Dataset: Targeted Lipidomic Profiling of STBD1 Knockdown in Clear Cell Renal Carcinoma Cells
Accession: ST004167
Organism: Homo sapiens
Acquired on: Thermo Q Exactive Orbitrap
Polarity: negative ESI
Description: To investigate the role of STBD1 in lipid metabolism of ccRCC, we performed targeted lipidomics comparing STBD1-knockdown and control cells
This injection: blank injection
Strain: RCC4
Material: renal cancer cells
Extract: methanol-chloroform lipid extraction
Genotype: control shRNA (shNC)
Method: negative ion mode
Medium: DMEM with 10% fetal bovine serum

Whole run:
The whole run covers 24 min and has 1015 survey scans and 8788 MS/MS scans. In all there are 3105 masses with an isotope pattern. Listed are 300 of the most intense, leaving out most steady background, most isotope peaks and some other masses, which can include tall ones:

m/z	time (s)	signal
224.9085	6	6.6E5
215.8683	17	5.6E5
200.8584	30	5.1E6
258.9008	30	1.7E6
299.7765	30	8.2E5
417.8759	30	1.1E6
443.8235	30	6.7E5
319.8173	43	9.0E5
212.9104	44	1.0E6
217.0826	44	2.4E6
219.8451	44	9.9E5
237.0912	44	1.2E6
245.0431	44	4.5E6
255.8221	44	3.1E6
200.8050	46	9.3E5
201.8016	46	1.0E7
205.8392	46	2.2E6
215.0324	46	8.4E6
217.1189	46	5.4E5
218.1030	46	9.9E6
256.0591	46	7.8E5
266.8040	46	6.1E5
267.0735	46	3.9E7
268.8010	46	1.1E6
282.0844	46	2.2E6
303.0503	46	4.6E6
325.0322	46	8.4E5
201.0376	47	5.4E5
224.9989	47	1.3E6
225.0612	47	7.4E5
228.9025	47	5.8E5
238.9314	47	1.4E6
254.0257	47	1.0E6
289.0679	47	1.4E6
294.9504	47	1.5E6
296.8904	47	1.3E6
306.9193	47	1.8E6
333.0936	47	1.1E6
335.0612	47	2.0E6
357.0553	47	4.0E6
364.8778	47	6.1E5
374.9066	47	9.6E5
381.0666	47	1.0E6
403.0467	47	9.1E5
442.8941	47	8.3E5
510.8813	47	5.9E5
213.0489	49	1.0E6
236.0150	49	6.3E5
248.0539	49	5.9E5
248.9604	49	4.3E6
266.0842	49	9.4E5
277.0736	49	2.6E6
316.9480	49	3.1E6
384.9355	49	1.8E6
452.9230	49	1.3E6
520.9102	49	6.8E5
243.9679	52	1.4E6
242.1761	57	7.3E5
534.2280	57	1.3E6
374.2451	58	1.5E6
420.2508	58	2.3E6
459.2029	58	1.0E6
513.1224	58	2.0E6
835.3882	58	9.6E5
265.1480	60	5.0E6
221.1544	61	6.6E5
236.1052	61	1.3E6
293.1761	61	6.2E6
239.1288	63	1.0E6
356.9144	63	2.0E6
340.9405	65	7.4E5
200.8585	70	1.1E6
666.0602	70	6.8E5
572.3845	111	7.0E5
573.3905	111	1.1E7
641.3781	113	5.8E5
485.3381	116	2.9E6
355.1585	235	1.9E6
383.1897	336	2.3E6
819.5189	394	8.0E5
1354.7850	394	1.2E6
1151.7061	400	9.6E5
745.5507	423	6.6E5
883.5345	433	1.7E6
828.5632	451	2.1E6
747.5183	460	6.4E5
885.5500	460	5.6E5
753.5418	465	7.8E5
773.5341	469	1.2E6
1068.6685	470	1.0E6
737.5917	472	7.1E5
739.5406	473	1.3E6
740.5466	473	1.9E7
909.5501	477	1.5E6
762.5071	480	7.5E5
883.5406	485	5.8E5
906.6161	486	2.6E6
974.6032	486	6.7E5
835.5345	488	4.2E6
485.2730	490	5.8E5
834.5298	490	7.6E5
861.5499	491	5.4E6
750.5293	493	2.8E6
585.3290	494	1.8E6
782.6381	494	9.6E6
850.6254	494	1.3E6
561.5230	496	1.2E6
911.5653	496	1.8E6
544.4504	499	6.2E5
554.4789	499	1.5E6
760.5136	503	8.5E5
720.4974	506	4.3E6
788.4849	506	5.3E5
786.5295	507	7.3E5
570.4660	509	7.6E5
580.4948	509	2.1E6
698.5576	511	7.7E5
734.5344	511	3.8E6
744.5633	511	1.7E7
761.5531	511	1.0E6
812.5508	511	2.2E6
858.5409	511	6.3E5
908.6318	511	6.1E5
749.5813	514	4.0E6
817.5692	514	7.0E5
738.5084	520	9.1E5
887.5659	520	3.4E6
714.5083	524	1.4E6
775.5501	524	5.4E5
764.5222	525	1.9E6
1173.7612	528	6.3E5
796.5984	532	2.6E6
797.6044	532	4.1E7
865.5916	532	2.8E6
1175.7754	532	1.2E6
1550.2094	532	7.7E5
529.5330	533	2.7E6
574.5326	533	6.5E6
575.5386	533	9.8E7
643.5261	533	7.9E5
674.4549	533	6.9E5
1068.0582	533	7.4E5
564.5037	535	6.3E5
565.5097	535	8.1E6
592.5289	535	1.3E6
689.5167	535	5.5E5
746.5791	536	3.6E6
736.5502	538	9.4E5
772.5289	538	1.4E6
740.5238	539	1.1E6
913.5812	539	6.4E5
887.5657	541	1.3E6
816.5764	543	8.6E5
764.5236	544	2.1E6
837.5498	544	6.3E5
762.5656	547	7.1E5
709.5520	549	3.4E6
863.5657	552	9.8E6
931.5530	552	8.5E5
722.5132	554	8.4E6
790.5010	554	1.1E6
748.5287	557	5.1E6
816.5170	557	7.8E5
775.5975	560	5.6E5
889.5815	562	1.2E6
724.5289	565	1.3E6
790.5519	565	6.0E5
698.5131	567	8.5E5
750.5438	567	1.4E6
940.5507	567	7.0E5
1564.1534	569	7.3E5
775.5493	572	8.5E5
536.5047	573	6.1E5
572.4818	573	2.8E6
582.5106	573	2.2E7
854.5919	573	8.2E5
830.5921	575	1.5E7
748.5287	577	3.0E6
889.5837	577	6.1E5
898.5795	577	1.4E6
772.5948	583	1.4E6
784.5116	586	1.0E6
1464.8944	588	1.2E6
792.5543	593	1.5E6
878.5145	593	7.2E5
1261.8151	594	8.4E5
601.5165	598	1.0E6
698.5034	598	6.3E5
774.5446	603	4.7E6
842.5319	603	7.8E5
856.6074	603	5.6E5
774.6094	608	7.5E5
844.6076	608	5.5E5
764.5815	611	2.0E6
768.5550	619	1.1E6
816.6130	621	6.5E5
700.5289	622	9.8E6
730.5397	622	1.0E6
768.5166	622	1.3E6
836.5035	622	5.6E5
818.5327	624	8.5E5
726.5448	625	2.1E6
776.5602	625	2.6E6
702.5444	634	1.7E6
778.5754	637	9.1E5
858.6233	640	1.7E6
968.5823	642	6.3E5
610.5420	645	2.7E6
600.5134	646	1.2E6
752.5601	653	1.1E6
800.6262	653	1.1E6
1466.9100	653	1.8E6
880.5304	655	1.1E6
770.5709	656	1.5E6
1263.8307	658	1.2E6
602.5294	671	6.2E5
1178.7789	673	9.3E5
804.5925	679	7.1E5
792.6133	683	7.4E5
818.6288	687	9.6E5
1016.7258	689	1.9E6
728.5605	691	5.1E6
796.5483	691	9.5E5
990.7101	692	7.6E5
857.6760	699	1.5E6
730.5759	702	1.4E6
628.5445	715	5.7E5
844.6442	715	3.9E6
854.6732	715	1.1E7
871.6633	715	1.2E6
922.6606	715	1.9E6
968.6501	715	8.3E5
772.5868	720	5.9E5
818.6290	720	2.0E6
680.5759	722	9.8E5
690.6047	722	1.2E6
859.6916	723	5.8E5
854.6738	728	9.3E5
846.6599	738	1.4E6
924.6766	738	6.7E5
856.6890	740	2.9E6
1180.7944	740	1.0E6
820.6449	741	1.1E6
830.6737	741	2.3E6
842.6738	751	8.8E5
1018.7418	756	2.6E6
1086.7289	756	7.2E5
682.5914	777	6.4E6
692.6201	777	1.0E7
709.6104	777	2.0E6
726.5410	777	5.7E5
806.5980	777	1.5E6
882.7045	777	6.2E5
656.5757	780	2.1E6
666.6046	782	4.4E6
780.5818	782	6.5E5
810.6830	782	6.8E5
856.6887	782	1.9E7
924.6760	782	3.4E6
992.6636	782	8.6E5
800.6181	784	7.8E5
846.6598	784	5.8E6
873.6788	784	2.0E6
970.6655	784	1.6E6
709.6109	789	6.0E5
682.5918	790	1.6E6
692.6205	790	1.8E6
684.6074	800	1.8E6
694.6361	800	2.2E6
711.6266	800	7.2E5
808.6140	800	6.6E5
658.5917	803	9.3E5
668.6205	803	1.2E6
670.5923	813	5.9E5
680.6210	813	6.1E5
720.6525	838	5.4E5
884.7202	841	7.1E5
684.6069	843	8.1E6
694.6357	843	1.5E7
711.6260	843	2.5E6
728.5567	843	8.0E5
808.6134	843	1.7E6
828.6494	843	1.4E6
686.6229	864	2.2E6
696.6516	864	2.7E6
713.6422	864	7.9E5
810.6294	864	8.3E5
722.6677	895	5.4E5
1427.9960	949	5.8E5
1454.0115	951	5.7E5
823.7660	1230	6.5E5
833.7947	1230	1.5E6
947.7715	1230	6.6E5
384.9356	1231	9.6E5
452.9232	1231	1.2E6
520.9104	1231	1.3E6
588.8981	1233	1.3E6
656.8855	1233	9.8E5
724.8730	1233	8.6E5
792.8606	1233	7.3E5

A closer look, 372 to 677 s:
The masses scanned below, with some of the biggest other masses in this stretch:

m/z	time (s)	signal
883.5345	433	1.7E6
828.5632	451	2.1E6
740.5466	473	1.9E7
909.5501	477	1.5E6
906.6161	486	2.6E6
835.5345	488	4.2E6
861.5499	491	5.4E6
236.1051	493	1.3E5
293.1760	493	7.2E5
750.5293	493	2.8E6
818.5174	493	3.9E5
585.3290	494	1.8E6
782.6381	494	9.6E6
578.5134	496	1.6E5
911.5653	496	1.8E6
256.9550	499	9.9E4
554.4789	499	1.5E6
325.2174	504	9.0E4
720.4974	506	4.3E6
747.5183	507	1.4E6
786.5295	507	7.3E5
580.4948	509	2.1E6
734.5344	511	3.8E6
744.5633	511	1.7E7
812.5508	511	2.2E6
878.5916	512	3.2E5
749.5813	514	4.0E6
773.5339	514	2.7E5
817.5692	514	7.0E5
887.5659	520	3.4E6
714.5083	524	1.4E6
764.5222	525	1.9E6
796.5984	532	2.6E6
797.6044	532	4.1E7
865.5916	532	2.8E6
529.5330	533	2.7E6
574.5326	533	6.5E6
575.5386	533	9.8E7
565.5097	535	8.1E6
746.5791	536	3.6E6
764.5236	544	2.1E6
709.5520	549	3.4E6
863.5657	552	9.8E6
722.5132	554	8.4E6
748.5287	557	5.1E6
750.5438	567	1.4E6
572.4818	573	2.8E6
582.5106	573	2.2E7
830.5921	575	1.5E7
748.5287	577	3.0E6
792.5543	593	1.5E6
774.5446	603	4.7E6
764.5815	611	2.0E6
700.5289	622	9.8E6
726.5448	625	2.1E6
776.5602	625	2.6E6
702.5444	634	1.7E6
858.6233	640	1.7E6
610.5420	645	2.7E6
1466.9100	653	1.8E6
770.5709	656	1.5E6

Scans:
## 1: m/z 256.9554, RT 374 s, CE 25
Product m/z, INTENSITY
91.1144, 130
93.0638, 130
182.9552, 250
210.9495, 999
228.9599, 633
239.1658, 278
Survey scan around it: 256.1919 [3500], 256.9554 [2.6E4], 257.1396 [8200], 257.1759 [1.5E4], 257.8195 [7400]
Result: Reads as inorganic or metal-containing ion.

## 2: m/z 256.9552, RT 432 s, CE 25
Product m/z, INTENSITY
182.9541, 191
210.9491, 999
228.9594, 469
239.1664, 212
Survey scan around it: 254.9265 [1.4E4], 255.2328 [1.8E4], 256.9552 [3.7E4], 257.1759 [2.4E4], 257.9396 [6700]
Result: Reads as inorganic or metal-containing ion.

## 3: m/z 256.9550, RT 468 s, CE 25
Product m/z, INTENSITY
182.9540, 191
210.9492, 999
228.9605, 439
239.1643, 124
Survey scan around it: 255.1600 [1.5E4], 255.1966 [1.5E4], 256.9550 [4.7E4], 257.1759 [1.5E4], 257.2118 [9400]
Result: Reads as inorganic or metal-containing ion.

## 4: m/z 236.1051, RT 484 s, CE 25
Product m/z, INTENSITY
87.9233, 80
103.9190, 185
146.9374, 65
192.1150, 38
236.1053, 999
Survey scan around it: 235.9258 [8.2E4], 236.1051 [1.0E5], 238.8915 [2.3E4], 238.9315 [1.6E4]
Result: Reads as inorganic or metal-containing ion.

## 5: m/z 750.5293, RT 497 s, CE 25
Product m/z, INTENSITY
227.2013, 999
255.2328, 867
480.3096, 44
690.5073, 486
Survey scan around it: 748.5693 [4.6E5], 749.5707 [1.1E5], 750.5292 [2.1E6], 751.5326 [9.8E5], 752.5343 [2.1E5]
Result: Fragments are those of a phosphatidylcholine. Mass fits PC 14:0_16:0, C38H76NO8P, as [M+HCOO]-.
Peak assignments:
  690.5073 = C37H73NO8P- loss of C2H4O2
  480.3096 = C23H47NO7P-
  255.2328 = C16H31O2-
  227.2013 = C14H27O2-

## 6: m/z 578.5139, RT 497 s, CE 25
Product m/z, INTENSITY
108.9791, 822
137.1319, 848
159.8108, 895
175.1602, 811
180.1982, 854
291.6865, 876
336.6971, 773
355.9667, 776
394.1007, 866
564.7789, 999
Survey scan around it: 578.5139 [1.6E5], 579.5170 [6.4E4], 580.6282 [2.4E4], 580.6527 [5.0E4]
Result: Reads as inorganic or metal-containing ion.

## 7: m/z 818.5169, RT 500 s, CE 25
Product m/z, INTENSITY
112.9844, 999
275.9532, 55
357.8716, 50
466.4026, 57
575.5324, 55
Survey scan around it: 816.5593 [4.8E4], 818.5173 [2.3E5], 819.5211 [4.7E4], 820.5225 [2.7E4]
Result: Elutes with scan 5, and the two masses fit one molecule, C38H76NO8P, as [M+HCOO]- there and [M+HCOO+HCOONa]- here. So this ion is probably C40H78NNaO12P-.

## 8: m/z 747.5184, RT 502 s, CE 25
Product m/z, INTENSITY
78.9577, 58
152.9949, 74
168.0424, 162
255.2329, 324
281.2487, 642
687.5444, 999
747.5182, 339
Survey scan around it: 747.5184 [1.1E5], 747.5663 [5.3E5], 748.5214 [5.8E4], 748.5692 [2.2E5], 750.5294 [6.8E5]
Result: The ion is C40H76O10P-. Likely class: Glycerophospholipids. The spectrum may be mixed.
Peak assignments:
  747.5182 = C40H76O10P- (precursor)
  281.2487 = C18H33O2-
  255.2329 = C16H31O2-
  168.0424 = C8H8O4-•
  152.9949 = C3H6O5P-

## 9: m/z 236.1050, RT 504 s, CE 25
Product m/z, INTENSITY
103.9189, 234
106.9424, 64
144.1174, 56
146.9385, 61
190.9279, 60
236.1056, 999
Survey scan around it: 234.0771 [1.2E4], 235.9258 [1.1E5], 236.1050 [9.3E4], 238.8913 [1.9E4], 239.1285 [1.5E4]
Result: Reads as inorganic or metal-containing ion. This scan alone may not settle the call. The spectrum may be mixed.

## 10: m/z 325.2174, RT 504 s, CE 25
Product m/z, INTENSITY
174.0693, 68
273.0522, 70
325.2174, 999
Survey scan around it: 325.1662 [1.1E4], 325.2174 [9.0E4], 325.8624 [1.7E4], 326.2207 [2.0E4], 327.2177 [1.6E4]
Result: Ion formula probably C22H29O2-. This scan alone may not settle the call.

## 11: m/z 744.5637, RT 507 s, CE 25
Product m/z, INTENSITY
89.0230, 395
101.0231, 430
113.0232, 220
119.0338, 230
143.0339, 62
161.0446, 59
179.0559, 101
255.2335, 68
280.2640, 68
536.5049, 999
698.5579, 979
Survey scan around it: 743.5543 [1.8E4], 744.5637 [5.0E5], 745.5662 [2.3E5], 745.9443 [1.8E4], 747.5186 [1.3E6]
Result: Ion formula probably C41H78NO10-. Another ion of the same compound would help confirm this.
Peak assignments:
  698.5579 = C40H76NO8- loss of CH2O2
  536.5049 = C34H66NO3-
  280.2640 = C18H34NO-
  255.2335 = C16H31O2-
  179.0559 = C6H11O6-
  161.0446 = C6H9O5-

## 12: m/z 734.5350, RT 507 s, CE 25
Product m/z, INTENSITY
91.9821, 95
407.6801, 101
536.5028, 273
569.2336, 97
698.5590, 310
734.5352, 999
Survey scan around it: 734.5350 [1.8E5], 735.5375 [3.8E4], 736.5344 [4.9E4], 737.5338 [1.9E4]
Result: Comes out with scan 11, and the two masses fit one molecule, C40H77NO8, as [M+HCOO]- there and [M+Cl]- here. So this ion is probably C40H77ClNO8-.

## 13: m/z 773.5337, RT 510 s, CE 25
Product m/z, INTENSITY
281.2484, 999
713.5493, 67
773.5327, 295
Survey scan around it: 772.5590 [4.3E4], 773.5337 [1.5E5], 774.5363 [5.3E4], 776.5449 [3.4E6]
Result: C42H78O10P-; most likely C42H79O10P as [M-H]-. No structure assigned. Likely class: Glycerophospholipids.
Peak assignments:
  773.5327 = C42H78O10P- (precursor)
  281.2484 = C18H33O2-

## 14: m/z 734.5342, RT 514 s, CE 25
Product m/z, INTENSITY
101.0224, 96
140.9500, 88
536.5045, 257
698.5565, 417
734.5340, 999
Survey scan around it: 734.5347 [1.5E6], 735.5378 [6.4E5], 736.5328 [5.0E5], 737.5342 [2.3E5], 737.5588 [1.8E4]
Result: Elutes with scan 11, and the two masses fit one molecule, C40H77NO8, as [M+HCOO]- there and [M+Cl]- here. Likely the lipid HexCer 34:1;O2 (C40H77NO8, [M+Cl]-). Another ion of the same compound would help confirm this.
Peak assignments:
  734.5340 = C40H77ClNO8- (precursor)
  698.5565 = C40H76NO8- loss of HCl
  536.5045 = C34H66NO3-

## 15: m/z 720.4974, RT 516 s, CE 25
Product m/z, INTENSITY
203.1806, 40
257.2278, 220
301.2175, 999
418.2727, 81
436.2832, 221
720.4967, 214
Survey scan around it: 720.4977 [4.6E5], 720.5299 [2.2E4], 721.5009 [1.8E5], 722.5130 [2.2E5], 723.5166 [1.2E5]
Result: Tentatively the lipid PE O-36:6 (C41H72NO7P, [M-H]-).
Peak assignments:
  720.4967 = C41H71NO7P- (precursor)
  436.2832 = C21H43NO6P-
  418.2727 = C21H41NO5P-
  301.2175 = C20H29O2-
  257.2278 = C19H29-
  203.1806 = C15H23-

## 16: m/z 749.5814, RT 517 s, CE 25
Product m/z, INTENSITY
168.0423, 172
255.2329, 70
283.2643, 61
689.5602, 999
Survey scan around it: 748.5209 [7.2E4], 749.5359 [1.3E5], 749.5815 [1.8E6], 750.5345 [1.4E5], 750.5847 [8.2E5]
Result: Fragments are those of a sphingomyelin. Mass fits SM 34:0;O2, C39H81N2O6P, as [M+HCOO]-.
Peak assignments:
  689.5602 = C38H78N2O6P- loss of C2H4O2
  283.2643 = C18H35O2-
  255.2329 = C16H31O2-
  168.0423 = C4H11NO4P-

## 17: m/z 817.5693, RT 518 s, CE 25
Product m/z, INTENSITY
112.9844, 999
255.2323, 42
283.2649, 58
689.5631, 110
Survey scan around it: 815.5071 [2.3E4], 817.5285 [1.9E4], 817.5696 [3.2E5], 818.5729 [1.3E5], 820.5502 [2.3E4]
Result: Elutes with scan 16, and the two masses fit one molecule, C39H81N2O6P, as [M+HCOO]- there and [M+HCOO+HCOONa]- here. That would make the ion C41H83N2NaO10P-.

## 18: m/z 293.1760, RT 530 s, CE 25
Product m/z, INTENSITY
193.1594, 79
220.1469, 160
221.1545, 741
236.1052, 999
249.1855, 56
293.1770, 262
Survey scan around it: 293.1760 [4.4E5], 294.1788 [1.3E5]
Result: The ion is C17H25O4-.
Peak assignments:
  293.1770 = C17H25O4- (precursor)
  249.1855 = C16H25O2- loss of CO2
  236.1052 = C13H16O4-•
  221.1545 = C14H21O2- loss of C3H4O2
  220.1469 = C14H20O2-•
  193.1594 = C13H21O-

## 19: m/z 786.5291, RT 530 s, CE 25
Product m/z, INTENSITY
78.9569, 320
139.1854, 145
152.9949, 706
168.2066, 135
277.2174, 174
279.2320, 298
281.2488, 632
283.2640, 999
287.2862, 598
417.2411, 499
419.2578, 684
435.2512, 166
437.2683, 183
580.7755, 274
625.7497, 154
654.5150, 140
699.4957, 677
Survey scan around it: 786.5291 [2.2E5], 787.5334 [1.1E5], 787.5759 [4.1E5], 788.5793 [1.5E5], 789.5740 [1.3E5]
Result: Fragments are those of a phosphatidylserine. Mass fits PS 36:2, C42H78NO10P, as [M-H]-. Only the total of carbons and double bonds is known.
Peak assignments:
  699.4957 = C39H72O8P- loss of C3H5NO2
  437.2683 = C21H42O7P-
  435.2512 = C21H40O7P-
  417.2411 = C21H38O6P-
  283.2640 = C18H35O2-
  281.2488 = C18H33O2-
  279.2320 = C18H31O2-
  277.2174 = C18H29O2-
  152.9949 = C3H6O5P-

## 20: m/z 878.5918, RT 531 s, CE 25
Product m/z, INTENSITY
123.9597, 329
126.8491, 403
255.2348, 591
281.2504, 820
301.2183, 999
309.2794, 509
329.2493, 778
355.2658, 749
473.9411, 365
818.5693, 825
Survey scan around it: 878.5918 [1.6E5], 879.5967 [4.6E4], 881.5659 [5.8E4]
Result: PC 20:1_20:5, C48H84NO8P, [M+HCOO]-; phosphatidylcholine by its class-specific fragments.
Peak assignments:
  818.5693 = C47H81NO8P- loss of C2H4O2
  329.2493 = C22H33O2-
  309.2794 = C20H37O2-

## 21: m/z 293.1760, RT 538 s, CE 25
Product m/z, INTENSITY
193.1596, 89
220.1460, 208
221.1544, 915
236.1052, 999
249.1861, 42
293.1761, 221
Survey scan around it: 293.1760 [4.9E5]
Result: The ion is C17H25O4-.
Peak assignments:
  293.1761 = C17H25O4- (precursor)
  249.1861 = C16H25O2- loss of CO2
  236.1052 = C13H16O4-•
  221.1544 = C14H21O2- loss of C3H4O2
  220.1460 = C14H20O2-•
  193.1596 = C13H21O-

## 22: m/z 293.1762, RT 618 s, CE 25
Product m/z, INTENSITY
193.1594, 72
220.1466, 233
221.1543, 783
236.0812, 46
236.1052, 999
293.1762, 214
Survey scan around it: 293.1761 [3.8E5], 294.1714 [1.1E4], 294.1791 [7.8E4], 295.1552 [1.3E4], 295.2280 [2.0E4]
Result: The ion is C17H25O4-.
Peak assignments:
  293.1762 = C17H25O4- (precursor)
  236.1052 = C13H16O4-•
  221.1543 = C14H21O2- loss of C3H4O2
  220.1466 = C14H20O2-•
  193.1594 = C13H21O-

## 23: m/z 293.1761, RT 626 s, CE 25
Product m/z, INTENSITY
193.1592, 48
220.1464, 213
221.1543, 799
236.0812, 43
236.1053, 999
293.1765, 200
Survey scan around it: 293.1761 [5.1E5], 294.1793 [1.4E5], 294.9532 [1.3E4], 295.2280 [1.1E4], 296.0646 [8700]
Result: The ion is C17H25O4-.
Peak assignments:
  293.1765 = C17H25O4- (precursor)
  236.1053 = C13H16O4-•
  221.1543 = C14H21O2- loss of C3H4O2
  220.1464 = C14H20O2-•
  193.1592 = C13H21O-

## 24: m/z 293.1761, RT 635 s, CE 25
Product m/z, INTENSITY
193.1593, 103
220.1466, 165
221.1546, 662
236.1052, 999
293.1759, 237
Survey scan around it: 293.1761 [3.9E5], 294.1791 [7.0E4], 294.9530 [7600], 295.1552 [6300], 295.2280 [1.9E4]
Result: The ion is C17H25O4-.
Peak assignments:
  293.1759 = C17H25O4- (precursor)
  236.1052 = C13H16O4-•
  221.1546 = C14H21O2- loss of C3H4O2
  220.1466 = C14H20O2-•
  193.1593 = C13H21O-

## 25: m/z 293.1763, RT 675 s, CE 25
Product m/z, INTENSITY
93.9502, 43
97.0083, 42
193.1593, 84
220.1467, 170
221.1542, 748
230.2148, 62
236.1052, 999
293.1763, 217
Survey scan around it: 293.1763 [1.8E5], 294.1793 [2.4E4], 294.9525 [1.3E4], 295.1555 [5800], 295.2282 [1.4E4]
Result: C17H25O4-; most likely C17H26O4 as [M-H]-. No structure assigned.
Chance of each structure for C17H26O4 [M-H]-:
  36% CC(C)(C)C1=CC(O)(CCC(=O)O)C=C(C(C)(C)C)C1=O
  4% CCOC(=O)C1=CC(O)(C(C)(C)C)C(=O)C(C(C)(C)C)=C1
  4% (3,5-ditert-butyl-4-hydroxyphenyl) 3-hydroxypropanoate, CC(C)(C)c1cc(OC(=O)CCO)cc(C(C)(C)C)c1O
  56% not listed
Peak assignments:
  293.1763 = C17H25O4- (precursor)
  236.1052 = C13H16O4-•
  221.1542 = C14H21O2- loss of C3H4O2
  220.1467 = C14H20O2-•
  193.1593 = C13H21O-

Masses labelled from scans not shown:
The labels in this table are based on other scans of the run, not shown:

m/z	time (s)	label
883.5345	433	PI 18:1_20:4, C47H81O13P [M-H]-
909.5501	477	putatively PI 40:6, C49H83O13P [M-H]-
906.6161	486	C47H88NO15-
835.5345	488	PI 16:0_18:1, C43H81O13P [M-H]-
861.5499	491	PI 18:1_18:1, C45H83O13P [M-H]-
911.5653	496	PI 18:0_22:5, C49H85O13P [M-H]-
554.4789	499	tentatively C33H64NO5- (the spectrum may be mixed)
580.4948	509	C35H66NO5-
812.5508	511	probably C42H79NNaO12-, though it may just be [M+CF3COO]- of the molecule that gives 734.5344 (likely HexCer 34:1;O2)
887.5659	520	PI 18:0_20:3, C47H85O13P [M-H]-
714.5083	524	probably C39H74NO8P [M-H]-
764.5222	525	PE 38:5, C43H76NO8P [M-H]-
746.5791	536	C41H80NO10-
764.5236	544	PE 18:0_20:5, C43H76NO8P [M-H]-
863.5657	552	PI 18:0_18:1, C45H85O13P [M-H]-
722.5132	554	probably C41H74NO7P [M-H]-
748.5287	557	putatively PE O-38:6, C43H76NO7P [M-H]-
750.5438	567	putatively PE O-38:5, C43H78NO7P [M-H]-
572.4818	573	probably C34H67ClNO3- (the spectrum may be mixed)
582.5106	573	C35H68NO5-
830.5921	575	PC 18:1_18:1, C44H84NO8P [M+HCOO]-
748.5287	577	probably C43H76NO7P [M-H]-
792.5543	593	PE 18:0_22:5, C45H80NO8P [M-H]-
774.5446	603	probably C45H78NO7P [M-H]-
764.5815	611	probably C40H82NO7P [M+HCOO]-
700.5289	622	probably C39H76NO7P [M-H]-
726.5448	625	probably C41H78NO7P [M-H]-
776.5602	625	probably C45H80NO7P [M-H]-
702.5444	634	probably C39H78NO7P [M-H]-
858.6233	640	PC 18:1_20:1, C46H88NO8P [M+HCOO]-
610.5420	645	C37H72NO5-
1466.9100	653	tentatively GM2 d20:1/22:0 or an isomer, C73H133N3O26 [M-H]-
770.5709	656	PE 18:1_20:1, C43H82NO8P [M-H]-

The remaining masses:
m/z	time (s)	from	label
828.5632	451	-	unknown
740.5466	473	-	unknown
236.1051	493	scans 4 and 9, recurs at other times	probably an inorganic or metal-containing ion (perhaps background, or a peak's tail)
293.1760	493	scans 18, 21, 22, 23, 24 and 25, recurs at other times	probably C17H26O4 [M-H]- (perhaps background, or a peak's tail)
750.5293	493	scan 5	PC 14:0_16:0, C38H76NO8P [M+HCOO]-
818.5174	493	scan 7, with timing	probably [M+HCOO+HCOONa]- of the molecule that gives 750.5293 (PC 14:0_16:0)
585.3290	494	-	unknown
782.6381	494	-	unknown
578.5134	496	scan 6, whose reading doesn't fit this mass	unknown
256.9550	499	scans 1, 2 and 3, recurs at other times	probably an inorganic or metal-containing ion (perhaps background, or a peak's tail)
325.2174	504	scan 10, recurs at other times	tentatively C22H29O2- (perhaps background, or a peak's tail)
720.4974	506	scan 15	tentatively PE O-36:6, C41H72NO7P [M-H]-
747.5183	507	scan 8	C40H76O10P- (the spectrum may be mixed)
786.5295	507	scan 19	PS 36:2, C42H78NO10P [M-H]-
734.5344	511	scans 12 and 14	likely HexCer 34:1;O2, C40H77NO8 [M+Cl]-
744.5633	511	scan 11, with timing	probably [M+HCOO]- of the molecule that gives 734.5344 (likely HexCer 34:1;O2)
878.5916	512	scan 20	PC 20:1_20:5, C48H84NO8P [M+HCOO]-
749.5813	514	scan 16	SM 34:0;O2, C39H81N2O6P [M+HCOO]-
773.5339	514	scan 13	probably C42H79O10P [M-H]-
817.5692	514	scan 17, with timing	probably [M+HCOO+HCOONa]- of the molecule that gives 749.5813 (SM 34:0;O2)
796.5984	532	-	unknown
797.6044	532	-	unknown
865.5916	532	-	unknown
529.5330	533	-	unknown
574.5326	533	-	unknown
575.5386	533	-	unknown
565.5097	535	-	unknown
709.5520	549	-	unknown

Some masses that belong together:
- At 493 s, 2 masses probably come from one molecule, PC 14:0_16:0 (C38H76NO8P): 750.5293 [M+HCOO]- and 818.5174 [M+HCOO+HCOONa]-.
- At 511 s, 2 masses probably come from one molecule, likely HexCer 34:1;O2 (C40H77NO8): 734.5344 [M+Cl]- and 744.5633 [M+HCOO]-.
- At 514 s, 2 masses probably come from one molecule, SM 34:0;O2 (C39H81N2O6P): 749.5813 [M+HCOO]- and 817.5692 [M+HCOO+HCOONa]-.